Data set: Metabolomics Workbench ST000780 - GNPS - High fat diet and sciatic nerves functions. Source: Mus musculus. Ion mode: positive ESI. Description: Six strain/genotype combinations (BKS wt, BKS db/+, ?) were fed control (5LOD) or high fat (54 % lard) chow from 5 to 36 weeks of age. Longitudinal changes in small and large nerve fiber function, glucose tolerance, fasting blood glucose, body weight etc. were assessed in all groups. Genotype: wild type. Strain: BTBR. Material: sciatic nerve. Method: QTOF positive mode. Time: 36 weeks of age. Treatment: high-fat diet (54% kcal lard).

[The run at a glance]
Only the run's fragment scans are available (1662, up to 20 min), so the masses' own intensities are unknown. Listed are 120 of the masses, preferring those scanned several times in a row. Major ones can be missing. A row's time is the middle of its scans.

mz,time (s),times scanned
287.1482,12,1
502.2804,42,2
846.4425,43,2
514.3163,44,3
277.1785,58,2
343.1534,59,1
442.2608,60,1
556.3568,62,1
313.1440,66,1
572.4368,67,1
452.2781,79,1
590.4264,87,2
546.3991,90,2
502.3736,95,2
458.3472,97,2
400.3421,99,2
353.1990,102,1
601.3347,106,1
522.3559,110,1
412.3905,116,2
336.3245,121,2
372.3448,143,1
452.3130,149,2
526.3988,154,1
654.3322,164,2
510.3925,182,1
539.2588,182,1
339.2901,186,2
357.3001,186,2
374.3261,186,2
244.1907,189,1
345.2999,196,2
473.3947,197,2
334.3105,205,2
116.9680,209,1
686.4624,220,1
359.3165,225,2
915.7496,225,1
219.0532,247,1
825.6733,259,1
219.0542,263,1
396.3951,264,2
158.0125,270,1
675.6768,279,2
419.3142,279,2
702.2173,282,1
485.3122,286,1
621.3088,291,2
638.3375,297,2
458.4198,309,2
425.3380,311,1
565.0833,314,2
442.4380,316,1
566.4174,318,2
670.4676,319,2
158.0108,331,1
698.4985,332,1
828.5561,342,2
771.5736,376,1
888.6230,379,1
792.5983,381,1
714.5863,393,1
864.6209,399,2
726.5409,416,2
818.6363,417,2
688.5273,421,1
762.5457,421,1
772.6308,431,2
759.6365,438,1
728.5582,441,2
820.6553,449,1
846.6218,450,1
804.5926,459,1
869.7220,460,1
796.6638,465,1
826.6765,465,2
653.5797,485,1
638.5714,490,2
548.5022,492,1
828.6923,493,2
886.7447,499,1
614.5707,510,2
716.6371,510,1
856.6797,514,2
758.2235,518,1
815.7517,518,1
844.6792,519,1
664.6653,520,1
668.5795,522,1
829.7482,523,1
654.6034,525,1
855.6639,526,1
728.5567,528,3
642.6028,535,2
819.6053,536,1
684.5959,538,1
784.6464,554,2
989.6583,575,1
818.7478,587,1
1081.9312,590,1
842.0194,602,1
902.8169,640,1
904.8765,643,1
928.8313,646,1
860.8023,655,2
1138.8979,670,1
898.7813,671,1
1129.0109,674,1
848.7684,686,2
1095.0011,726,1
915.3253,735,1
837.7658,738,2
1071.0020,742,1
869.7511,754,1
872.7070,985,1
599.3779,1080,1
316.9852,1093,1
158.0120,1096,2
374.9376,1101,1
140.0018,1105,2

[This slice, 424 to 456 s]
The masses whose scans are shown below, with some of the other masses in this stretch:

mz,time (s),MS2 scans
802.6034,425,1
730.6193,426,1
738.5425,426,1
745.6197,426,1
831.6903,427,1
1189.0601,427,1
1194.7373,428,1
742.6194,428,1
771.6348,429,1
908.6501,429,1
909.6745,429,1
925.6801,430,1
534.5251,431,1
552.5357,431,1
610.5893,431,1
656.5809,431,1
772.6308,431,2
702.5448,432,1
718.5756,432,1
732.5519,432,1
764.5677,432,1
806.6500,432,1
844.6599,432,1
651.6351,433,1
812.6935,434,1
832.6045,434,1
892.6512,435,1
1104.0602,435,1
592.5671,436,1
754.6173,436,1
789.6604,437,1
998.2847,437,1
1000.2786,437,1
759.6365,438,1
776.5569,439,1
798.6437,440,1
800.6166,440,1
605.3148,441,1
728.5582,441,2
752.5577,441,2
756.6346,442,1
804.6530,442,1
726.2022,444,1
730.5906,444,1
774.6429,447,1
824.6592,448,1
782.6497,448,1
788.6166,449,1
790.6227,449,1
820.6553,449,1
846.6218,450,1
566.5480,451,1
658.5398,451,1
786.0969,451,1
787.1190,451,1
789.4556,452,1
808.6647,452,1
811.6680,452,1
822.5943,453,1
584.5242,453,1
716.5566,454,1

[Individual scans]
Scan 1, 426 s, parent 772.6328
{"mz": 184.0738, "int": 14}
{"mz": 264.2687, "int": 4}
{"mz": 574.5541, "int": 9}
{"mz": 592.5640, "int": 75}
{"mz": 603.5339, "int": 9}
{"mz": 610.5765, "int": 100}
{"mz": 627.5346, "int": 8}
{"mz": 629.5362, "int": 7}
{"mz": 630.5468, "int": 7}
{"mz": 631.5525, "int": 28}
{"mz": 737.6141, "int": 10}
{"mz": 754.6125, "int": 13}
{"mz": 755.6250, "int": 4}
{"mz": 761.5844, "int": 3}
Fragments: 610.5765 C38H76NO4+, 592.5640 C38H74NO3+. Likely formula C44H85NO9 ([M+H]+, ion C44H86NO9+). (p = 0.98) Likely class: Sphingolipids.

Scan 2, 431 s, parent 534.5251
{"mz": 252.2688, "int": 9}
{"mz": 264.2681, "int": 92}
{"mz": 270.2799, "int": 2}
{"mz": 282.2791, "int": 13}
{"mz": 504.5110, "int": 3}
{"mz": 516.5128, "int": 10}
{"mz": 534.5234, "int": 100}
Peaks explained: 516.5128 C35H66NO+, 282.2791 C18H36NO+, 264.2681 C18H34N+, 252.2688 C17H34N+. Ion formula C35H68NO2+; adduct and structure open. (p = 1.00) Likely class: Sphingolipids.

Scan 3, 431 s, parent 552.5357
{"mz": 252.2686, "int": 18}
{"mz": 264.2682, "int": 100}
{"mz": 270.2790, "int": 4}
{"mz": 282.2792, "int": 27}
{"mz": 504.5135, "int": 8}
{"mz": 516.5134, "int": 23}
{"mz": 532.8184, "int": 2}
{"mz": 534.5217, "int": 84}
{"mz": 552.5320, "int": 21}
Fragments: 534.5217 C35H68NO2+, 516.5134 C35H66NO+, 282.2792 C18H36NO+, 264.2682 C18H34N+. [M+H]+ of Cer 18:1;O2/17:0, C35H69NO3 (rule-based lipid annotation).

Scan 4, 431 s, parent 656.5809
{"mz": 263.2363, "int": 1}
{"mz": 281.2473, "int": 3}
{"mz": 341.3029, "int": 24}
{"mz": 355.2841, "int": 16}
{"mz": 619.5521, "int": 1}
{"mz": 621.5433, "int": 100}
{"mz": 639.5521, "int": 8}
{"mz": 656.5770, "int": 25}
Best ion formula, uncertain: C39H78NO6+.

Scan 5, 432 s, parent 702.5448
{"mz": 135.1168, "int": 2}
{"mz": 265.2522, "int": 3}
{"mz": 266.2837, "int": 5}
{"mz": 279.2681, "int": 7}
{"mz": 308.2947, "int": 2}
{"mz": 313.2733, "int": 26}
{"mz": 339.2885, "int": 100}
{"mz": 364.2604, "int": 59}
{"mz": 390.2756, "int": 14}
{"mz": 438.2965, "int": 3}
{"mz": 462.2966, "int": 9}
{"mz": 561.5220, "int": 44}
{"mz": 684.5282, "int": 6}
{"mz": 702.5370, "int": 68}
The precursor loses C2H8NO4P (phosphoethanolamine) to 561.5220. [M+H]+ of C39H76NO7P. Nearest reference: PE O-34:2; the fit is partial. Belongs to ether phosphatidylethanolamine.

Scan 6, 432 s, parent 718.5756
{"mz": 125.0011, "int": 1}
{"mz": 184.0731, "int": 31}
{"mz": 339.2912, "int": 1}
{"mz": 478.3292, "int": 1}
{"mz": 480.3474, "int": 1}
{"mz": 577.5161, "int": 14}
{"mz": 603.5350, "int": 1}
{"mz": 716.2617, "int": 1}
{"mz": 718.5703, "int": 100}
Fragment formulas: 577.5161 C37H69O4+, 184.0731 C5H15NO4P+. Lipid: PC O-32:1 (C40H80NO7P, [M+H]+).

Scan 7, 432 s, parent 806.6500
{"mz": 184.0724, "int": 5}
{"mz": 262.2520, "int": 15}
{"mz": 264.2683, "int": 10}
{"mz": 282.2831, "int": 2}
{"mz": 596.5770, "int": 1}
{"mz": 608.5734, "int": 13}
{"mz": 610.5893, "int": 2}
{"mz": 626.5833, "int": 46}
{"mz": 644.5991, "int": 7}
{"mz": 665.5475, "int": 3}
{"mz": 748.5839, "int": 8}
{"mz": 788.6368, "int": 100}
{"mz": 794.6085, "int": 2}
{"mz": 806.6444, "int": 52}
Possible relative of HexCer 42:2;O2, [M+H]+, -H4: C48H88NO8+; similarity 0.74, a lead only.

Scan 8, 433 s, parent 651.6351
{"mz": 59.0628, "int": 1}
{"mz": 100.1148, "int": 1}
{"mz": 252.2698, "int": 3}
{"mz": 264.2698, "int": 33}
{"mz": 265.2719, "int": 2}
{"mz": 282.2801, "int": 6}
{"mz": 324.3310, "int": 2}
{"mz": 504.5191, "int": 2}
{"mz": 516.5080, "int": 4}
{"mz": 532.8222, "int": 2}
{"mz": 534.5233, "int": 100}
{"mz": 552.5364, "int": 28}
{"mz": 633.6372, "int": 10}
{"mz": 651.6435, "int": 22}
Assigned ions: 534.5233 C35H68NO2+, 264.2698 C18H34N+. Lipid Cer 41:2;O2 (C41H79NO3, [M+NH4]+); chains and positions are not fixed. (p = 0.91)

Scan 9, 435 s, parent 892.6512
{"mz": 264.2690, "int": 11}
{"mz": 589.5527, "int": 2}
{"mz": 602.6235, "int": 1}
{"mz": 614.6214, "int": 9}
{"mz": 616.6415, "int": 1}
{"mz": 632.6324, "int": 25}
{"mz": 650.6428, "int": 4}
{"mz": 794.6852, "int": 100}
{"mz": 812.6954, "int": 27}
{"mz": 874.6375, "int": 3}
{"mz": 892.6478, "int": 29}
Likely formula C48H93NO11S ([M+H]+, ion C48H94NO11S+). (p = 0.99) Likely class: Sphingolipids.

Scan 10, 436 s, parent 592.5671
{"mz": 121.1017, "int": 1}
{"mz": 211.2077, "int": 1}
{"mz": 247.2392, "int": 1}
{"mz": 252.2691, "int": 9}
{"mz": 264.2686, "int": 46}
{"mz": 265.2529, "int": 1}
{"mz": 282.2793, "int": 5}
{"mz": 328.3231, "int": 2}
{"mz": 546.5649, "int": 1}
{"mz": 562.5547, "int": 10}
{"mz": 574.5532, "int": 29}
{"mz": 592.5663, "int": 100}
Level 3: Cer 18:1;O2/20:1 | C38H73NO3 | [M+H]+. Double-bond positions are not determined.

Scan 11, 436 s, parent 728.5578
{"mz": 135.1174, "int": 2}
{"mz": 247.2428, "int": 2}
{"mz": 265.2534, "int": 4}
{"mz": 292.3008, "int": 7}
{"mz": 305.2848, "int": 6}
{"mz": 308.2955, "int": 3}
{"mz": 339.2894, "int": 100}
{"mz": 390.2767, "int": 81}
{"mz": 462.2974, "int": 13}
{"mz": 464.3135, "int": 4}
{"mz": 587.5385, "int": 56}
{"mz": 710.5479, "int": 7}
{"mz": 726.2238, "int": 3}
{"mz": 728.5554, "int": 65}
Fragment formulas: 710.5479 C41H77NO6P+, 587.5385 C39H71O3+, 462.2974 C23H45NO6P+, 339.2894 C21H39O3+, 305.2848 C21H37O+, 292.3008 C20H38N+. Likely formula C41H78NO7P ([M+H]+, ion C41H79NO7P+). (p = 0.98) Likely class: Glycerophospholipids.

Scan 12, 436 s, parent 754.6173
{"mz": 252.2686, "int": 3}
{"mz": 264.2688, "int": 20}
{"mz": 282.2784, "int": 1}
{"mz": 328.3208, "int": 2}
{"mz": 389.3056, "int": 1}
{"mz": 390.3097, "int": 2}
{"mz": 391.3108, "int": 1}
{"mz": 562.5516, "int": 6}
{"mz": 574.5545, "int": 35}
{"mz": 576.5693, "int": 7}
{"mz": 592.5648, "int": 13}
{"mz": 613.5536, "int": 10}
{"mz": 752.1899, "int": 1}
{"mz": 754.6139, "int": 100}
Comes out with scan 1, and together they fit one molecule, C44H85NO9, as [M+H]+ there and [M+H-H2O]+ here. Going by this scan only: Fragment formulas: 592.5648 C38H74NO3+, 574.5545 C38H72NO2+, 264.2688 C18H34N+. Level 3: HexCer 18:1;O2/20:1 | C44H83NO8 | [M+H]+.

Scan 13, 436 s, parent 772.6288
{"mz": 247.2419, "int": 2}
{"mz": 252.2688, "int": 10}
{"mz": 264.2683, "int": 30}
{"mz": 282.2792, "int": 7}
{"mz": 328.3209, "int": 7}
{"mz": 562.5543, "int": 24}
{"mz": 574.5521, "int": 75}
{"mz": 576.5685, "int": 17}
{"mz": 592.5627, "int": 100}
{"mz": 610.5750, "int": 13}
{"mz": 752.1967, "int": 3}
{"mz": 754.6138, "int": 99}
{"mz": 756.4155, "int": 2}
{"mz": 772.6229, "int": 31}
Fragments: 592.5627 C38H74NO3+, 264.2683 C18H34N+. Lipid HexCer 38:1;O3 (C44H85NO9, [M+H]+); chains and positions are not fixed. (p = 0.98)

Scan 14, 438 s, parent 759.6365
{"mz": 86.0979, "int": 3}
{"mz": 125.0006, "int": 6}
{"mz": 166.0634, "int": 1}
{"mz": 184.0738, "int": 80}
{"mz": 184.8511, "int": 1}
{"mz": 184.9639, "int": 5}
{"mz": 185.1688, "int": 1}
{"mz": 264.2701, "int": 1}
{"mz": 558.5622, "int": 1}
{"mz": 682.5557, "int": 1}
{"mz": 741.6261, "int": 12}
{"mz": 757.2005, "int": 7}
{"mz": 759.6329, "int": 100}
Fragments: 741.6261 C43H86N2O5P+, 184.0738 C5H15NO4P+, 125.0006 C2H6O4P+. SM 38:1;O2, C43H87N2O6P, [M+H]+; sphingomyelin by its class-specific fragments.

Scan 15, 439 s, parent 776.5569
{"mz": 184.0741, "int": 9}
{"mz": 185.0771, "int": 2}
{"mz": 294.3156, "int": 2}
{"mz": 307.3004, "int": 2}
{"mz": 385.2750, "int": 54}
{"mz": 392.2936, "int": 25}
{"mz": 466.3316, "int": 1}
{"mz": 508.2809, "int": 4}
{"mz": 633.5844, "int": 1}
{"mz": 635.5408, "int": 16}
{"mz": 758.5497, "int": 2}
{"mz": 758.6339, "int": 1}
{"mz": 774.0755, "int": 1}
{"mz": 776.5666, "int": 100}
Fragments: 508.2809 C27H43NO6P+, 385.2750 C25H37O3+, 184.0741 C5H15NO4P+. Precursor ion composition C45H79NO7P+; no structure assigned.

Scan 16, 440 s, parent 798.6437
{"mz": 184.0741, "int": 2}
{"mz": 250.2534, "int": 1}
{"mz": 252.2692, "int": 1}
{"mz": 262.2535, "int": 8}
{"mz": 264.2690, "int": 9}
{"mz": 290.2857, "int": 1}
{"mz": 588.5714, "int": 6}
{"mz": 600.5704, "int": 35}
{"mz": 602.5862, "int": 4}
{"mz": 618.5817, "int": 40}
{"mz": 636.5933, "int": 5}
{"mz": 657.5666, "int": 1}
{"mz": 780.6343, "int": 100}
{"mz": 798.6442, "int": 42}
Assigned ions: 780.6343 C46H86NO8+, 618.5817 C40H76NO3+, 600.5704 C40H74NO2+, 588.5714 C39H74NO2+, 264.2690 C18H34N+, 262.2535 C18H32N+. Likely formula C46H87NO9 ([M+H]+, ion C46H88NO9+). (p = 0.99) Likely class: Sphingolipids.

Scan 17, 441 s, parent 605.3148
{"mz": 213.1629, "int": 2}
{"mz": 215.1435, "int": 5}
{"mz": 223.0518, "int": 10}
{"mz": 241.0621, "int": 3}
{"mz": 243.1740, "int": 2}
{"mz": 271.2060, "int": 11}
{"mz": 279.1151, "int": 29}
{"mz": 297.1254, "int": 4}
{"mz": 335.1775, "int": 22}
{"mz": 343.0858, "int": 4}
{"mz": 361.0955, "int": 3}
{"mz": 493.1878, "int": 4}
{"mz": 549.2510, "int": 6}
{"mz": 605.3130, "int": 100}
Fragment formulas: 335.1775 C19H28O3P+, 279.1151 C15H20O3P+. [M+H]+ of C33H50O6P2. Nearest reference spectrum Bis (2,4-di-tert-butylphenyl) pentaerythritol diphosphite, CC(C)(C)c1ccc(OP2OCC3(CO2)COP(Oc2ccc(C(C)(C)C)cc2C(C)(C)C)OC3)c(C(C)(C)C)c1; the fit is partial, so an isomer is as likely.

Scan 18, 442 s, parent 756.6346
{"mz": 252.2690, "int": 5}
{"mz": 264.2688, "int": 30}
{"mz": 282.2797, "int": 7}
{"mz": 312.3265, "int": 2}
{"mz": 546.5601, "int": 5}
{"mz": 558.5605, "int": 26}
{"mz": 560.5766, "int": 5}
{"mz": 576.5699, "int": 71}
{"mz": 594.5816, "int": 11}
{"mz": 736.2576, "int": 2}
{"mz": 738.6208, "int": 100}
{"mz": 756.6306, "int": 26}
Fragment formulas: 738.6208 C44H84NO7+, 576.5699 C38H74NO2+. Fragments are those of a hexosylceramide. Mass fits HexCer 18:1;O2/20:0, C44H85NO8, as [M+H]+.

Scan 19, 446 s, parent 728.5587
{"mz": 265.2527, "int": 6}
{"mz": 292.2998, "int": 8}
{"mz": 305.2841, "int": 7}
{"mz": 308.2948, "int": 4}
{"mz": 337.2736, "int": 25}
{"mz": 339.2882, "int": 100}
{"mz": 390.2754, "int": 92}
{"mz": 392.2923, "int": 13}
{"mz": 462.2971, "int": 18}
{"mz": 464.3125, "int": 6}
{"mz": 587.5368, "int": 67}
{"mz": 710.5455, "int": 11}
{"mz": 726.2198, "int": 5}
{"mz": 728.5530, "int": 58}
Fragment formulas: 587.5368 C39H71O3+, 390.2754 C20H41NO4P+, 339.2882 C21H39O3+. [M+H]+ of C41H78NO7P. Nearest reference: PE O-36:3; the fit is partial. Sum composition; the individual chains are not resolved. Belongs to ether phosphatidylethanolamine.

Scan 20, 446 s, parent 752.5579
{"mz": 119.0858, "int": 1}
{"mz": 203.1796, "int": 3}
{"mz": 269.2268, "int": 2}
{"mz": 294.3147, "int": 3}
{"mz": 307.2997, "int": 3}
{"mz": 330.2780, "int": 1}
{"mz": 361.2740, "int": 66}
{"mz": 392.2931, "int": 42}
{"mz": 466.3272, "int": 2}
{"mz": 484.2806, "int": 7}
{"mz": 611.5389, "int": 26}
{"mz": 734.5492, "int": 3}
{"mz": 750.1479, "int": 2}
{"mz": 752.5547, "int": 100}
Lipid PE O-38:5 (C43H78NO7P, [M+H]+); chains and positions are not fixed. (p = 0.99)

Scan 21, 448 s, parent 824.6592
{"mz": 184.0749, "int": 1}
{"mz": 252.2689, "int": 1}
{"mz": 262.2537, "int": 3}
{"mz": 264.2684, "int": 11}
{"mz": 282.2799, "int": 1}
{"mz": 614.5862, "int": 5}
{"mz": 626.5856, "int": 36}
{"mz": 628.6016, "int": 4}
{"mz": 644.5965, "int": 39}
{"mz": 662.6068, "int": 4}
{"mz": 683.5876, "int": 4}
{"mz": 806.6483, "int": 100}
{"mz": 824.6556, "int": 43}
Fragment formulas: 806.6483 C48H88NO8+, 644.5965 C42H78NO3+, 626.5856 C42H76NO2+, 264.2684 C18H34N+. Likely formula C48H89NO9 ([M+H]+, ion C48H90NO9+). (p = 0.99) Likely class: Sphingolipids.

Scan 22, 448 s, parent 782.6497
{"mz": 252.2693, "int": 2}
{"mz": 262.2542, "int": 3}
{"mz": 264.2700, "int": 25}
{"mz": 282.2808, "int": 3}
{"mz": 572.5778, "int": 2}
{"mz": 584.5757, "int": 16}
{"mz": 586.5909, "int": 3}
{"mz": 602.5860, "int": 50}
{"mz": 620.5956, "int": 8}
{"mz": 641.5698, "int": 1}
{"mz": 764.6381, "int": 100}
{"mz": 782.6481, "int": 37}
Fragments: 764.6381 C46H86NO7+, 602.5860 C40H76NO2+, 264.2700 C18H34N+. Likely formula C46H87NO8 ([M+H]+, ion C46H88NO8+). (p = 0.95) Likely class: Sphingolipids.

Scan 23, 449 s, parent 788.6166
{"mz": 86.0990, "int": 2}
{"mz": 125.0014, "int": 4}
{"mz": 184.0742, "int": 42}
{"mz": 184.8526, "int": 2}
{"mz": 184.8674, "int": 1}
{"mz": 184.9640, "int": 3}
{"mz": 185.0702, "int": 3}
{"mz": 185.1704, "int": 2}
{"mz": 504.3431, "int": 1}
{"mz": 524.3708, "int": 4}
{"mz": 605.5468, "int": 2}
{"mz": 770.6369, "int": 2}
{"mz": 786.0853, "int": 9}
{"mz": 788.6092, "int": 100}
Assigned product ions: 524.3708 C26H55NO7P+, 184.0742 C5H15NO4P+. Level 3: PC 36:1 | C44H86NO8P | [M+H]+.

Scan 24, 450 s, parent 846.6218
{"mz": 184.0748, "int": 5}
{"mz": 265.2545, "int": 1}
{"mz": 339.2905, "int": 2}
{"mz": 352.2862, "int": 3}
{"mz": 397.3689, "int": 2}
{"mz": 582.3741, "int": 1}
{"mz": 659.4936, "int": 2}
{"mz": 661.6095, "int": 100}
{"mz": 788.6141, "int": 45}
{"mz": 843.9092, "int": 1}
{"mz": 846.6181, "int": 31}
PS 40:1, C46H88NO10P, [M+H]+; phosphatidylserine by its class-specific fragments.

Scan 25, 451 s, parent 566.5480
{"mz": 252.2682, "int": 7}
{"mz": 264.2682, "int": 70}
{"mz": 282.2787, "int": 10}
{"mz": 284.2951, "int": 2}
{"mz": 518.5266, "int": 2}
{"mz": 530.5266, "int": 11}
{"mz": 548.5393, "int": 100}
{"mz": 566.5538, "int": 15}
Peaks explained: 548.5393 C36H70NO2+, 530.5266 C36H68NO+, 264.2682 C18H34N+. Fragments are those of a ceramide. Mass fits Cer 18:1;O2/18:0, C36H71NO3, as [M+H]+.

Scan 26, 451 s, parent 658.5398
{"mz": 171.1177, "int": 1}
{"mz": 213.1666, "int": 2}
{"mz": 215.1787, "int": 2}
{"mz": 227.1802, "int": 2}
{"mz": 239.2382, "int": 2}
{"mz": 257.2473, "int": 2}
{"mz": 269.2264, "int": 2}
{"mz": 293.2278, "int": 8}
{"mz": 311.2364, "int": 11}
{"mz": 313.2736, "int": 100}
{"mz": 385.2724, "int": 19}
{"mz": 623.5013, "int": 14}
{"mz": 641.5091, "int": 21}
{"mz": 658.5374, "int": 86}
Peaks explained: 623.5013 C41H67O4+, 385.2724 C25H37O3+, 313.2736 C19H37O3+, 311.2364 C22H31O+. Lipid: DG 16:0_22:6 (C41H68O5, [M+NH4]+).

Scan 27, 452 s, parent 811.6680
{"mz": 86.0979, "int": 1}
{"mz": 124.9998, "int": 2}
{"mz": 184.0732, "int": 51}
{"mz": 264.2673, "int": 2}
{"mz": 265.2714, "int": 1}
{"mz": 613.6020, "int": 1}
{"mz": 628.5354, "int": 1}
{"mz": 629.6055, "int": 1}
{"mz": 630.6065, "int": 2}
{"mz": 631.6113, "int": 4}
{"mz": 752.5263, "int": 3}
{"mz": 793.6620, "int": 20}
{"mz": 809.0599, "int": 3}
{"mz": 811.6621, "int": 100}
Assigned product ions: 793.6620 C47H90N2O5P+, 184.0732 C5H15NO4P+. sphingomyelin; SM 42:3;O2; C47H91N2O6P; [M+H]+.

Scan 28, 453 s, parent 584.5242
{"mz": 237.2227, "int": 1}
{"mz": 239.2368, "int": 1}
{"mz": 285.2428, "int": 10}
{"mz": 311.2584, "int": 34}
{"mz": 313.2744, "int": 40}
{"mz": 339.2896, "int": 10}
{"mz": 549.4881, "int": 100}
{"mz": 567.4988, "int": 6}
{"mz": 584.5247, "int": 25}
Fragment formulas: 549.4881 C35H65O4+, 313.2744 C19H37O3+. Level 3: DG 16:0_16:1 | C35H66O5 | [M+NH4]+.

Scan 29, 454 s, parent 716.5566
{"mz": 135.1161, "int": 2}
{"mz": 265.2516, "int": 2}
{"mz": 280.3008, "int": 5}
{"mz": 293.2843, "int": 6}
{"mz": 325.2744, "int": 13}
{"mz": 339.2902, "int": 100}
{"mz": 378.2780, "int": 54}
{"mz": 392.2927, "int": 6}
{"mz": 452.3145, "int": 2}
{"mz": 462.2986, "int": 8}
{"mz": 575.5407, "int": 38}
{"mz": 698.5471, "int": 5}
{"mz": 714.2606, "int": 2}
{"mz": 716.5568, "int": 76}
Fragment formulas: 575.5407 C38H71O3+, 462.2986 C23H45NO6P+, 339.2902 C21H39O3+, 325.2744 C20H37O3+. Likely formula C40H78NO7P ([M+H]+, ion C40H79NO7P+). (p = 1.00) Likely class: Glycerophospholipids.

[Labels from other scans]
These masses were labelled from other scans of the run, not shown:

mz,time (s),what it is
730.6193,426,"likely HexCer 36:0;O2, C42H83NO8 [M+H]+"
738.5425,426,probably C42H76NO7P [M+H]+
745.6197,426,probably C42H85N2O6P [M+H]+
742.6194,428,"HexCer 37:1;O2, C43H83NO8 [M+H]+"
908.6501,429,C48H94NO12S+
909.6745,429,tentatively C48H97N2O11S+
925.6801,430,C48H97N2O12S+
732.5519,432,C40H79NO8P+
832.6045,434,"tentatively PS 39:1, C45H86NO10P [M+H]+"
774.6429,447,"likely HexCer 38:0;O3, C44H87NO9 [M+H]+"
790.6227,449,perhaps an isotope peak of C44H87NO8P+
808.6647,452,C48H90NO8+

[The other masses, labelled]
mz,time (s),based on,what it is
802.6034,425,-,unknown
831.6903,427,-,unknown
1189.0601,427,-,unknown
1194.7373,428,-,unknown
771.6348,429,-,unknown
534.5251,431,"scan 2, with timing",probably [M+H-H2O]+ of the molecule that gives 552.5357 (Cer 18:1;O2/17:0)
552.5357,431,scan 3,"Cer 18:1;O2/17:0, C35H69NO3 [M+H]+"
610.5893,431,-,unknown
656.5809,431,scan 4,tentatively C39H78NO6+
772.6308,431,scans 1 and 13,"HexCer 38:1;O3, C44H85NO9 [M+H]+"
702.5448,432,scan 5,"tentatively PE O-34:2 or an isomer, C39H76NO7P [M+H]+"
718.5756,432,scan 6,"PC O-32:1, C40H80NO7P [M+H]+"
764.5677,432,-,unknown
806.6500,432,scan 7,unknown
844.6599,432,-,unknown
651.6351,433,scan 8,"Cer 41:2;O2, C41H79NO3 [M+NH4]+"
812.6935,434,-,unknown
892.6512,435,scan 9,probably C48H93NO11S [M+H]+
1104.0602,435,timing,probably [2M+H]+ of the molecule that gives 552.5357 (Cer 18:1;O2/17:0)
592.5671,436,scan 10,"Cer 18:1;O2/20:1, C38H73NO3 [M+H]+"
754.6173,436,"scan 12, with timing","HexCer 18:1;O2/20:1, C44H83NO8 [M+H]+, though it may just be [M+H-H2O]+ of the molecule that gives 772.6308 (HexCer 38:1;O3)"
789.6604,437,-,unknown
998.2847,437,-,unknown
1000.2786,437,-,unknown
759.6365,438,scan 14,"SM 38:1;O2, C43H87N2O6P [M+H]+"
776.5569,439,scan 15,C45H79NO7P+
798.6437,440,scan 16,probably C46H87NO9 [M+H]+
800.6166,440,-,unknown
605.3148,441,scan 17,"tentatively Bis (2,4-di-tert-butylphenyl) pentaerythritol diphosphite or an isomer, C33H50O6P2 [M+H]+, usually a lab contaminant"
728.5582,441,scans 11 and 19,"tentatively PE O-36:3 or an isomer, C41H78NO7P [M+H]+"
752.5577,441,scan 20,"PE O-38:5, C43H78NO7P [M+H]+"
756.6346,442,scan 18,"HexCer 18:1;O2/20:0, C44H85NO8 [M+H]+"
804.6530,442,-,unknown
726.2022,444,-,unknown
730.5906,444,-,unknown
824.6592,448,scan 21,probably C48H89NO9 [M+H]+
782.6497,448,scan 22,probably C46H87NO8 [M+H]+
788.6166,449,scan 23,"PC 36:1, C44H86NO8P [M+H]+"
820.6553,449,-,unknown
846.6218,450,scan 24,"PS 40:1, C46H88NO10P [M+H]+"
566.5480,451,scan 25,"Cer 18:1;O2/18:0, C36H71NO3 [M+H]+"
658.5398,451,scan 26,"DG 16:0_22:6, C41H68O5 [M+NH4]+"
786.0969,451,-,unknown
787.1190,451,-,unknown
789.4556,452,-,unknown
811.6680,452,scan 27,"SM 42:3;O2, C47H91N2O6P [M+H]+"
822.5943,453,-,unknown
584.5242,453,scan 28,"DG 16:0_16:1, C35H66O5 [M+NH4]+"
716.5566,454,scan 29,probably C40H78NO7P [M+H]+

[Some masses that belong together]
- At 431 s, 3 masses probably come from one molecule, Cer 18:1;O2/17:0 (C35H69NO3): 552.5357 [M+H]+, 534.5251 [M+H-H2O]+ and 1104.0602 [2M+H]+.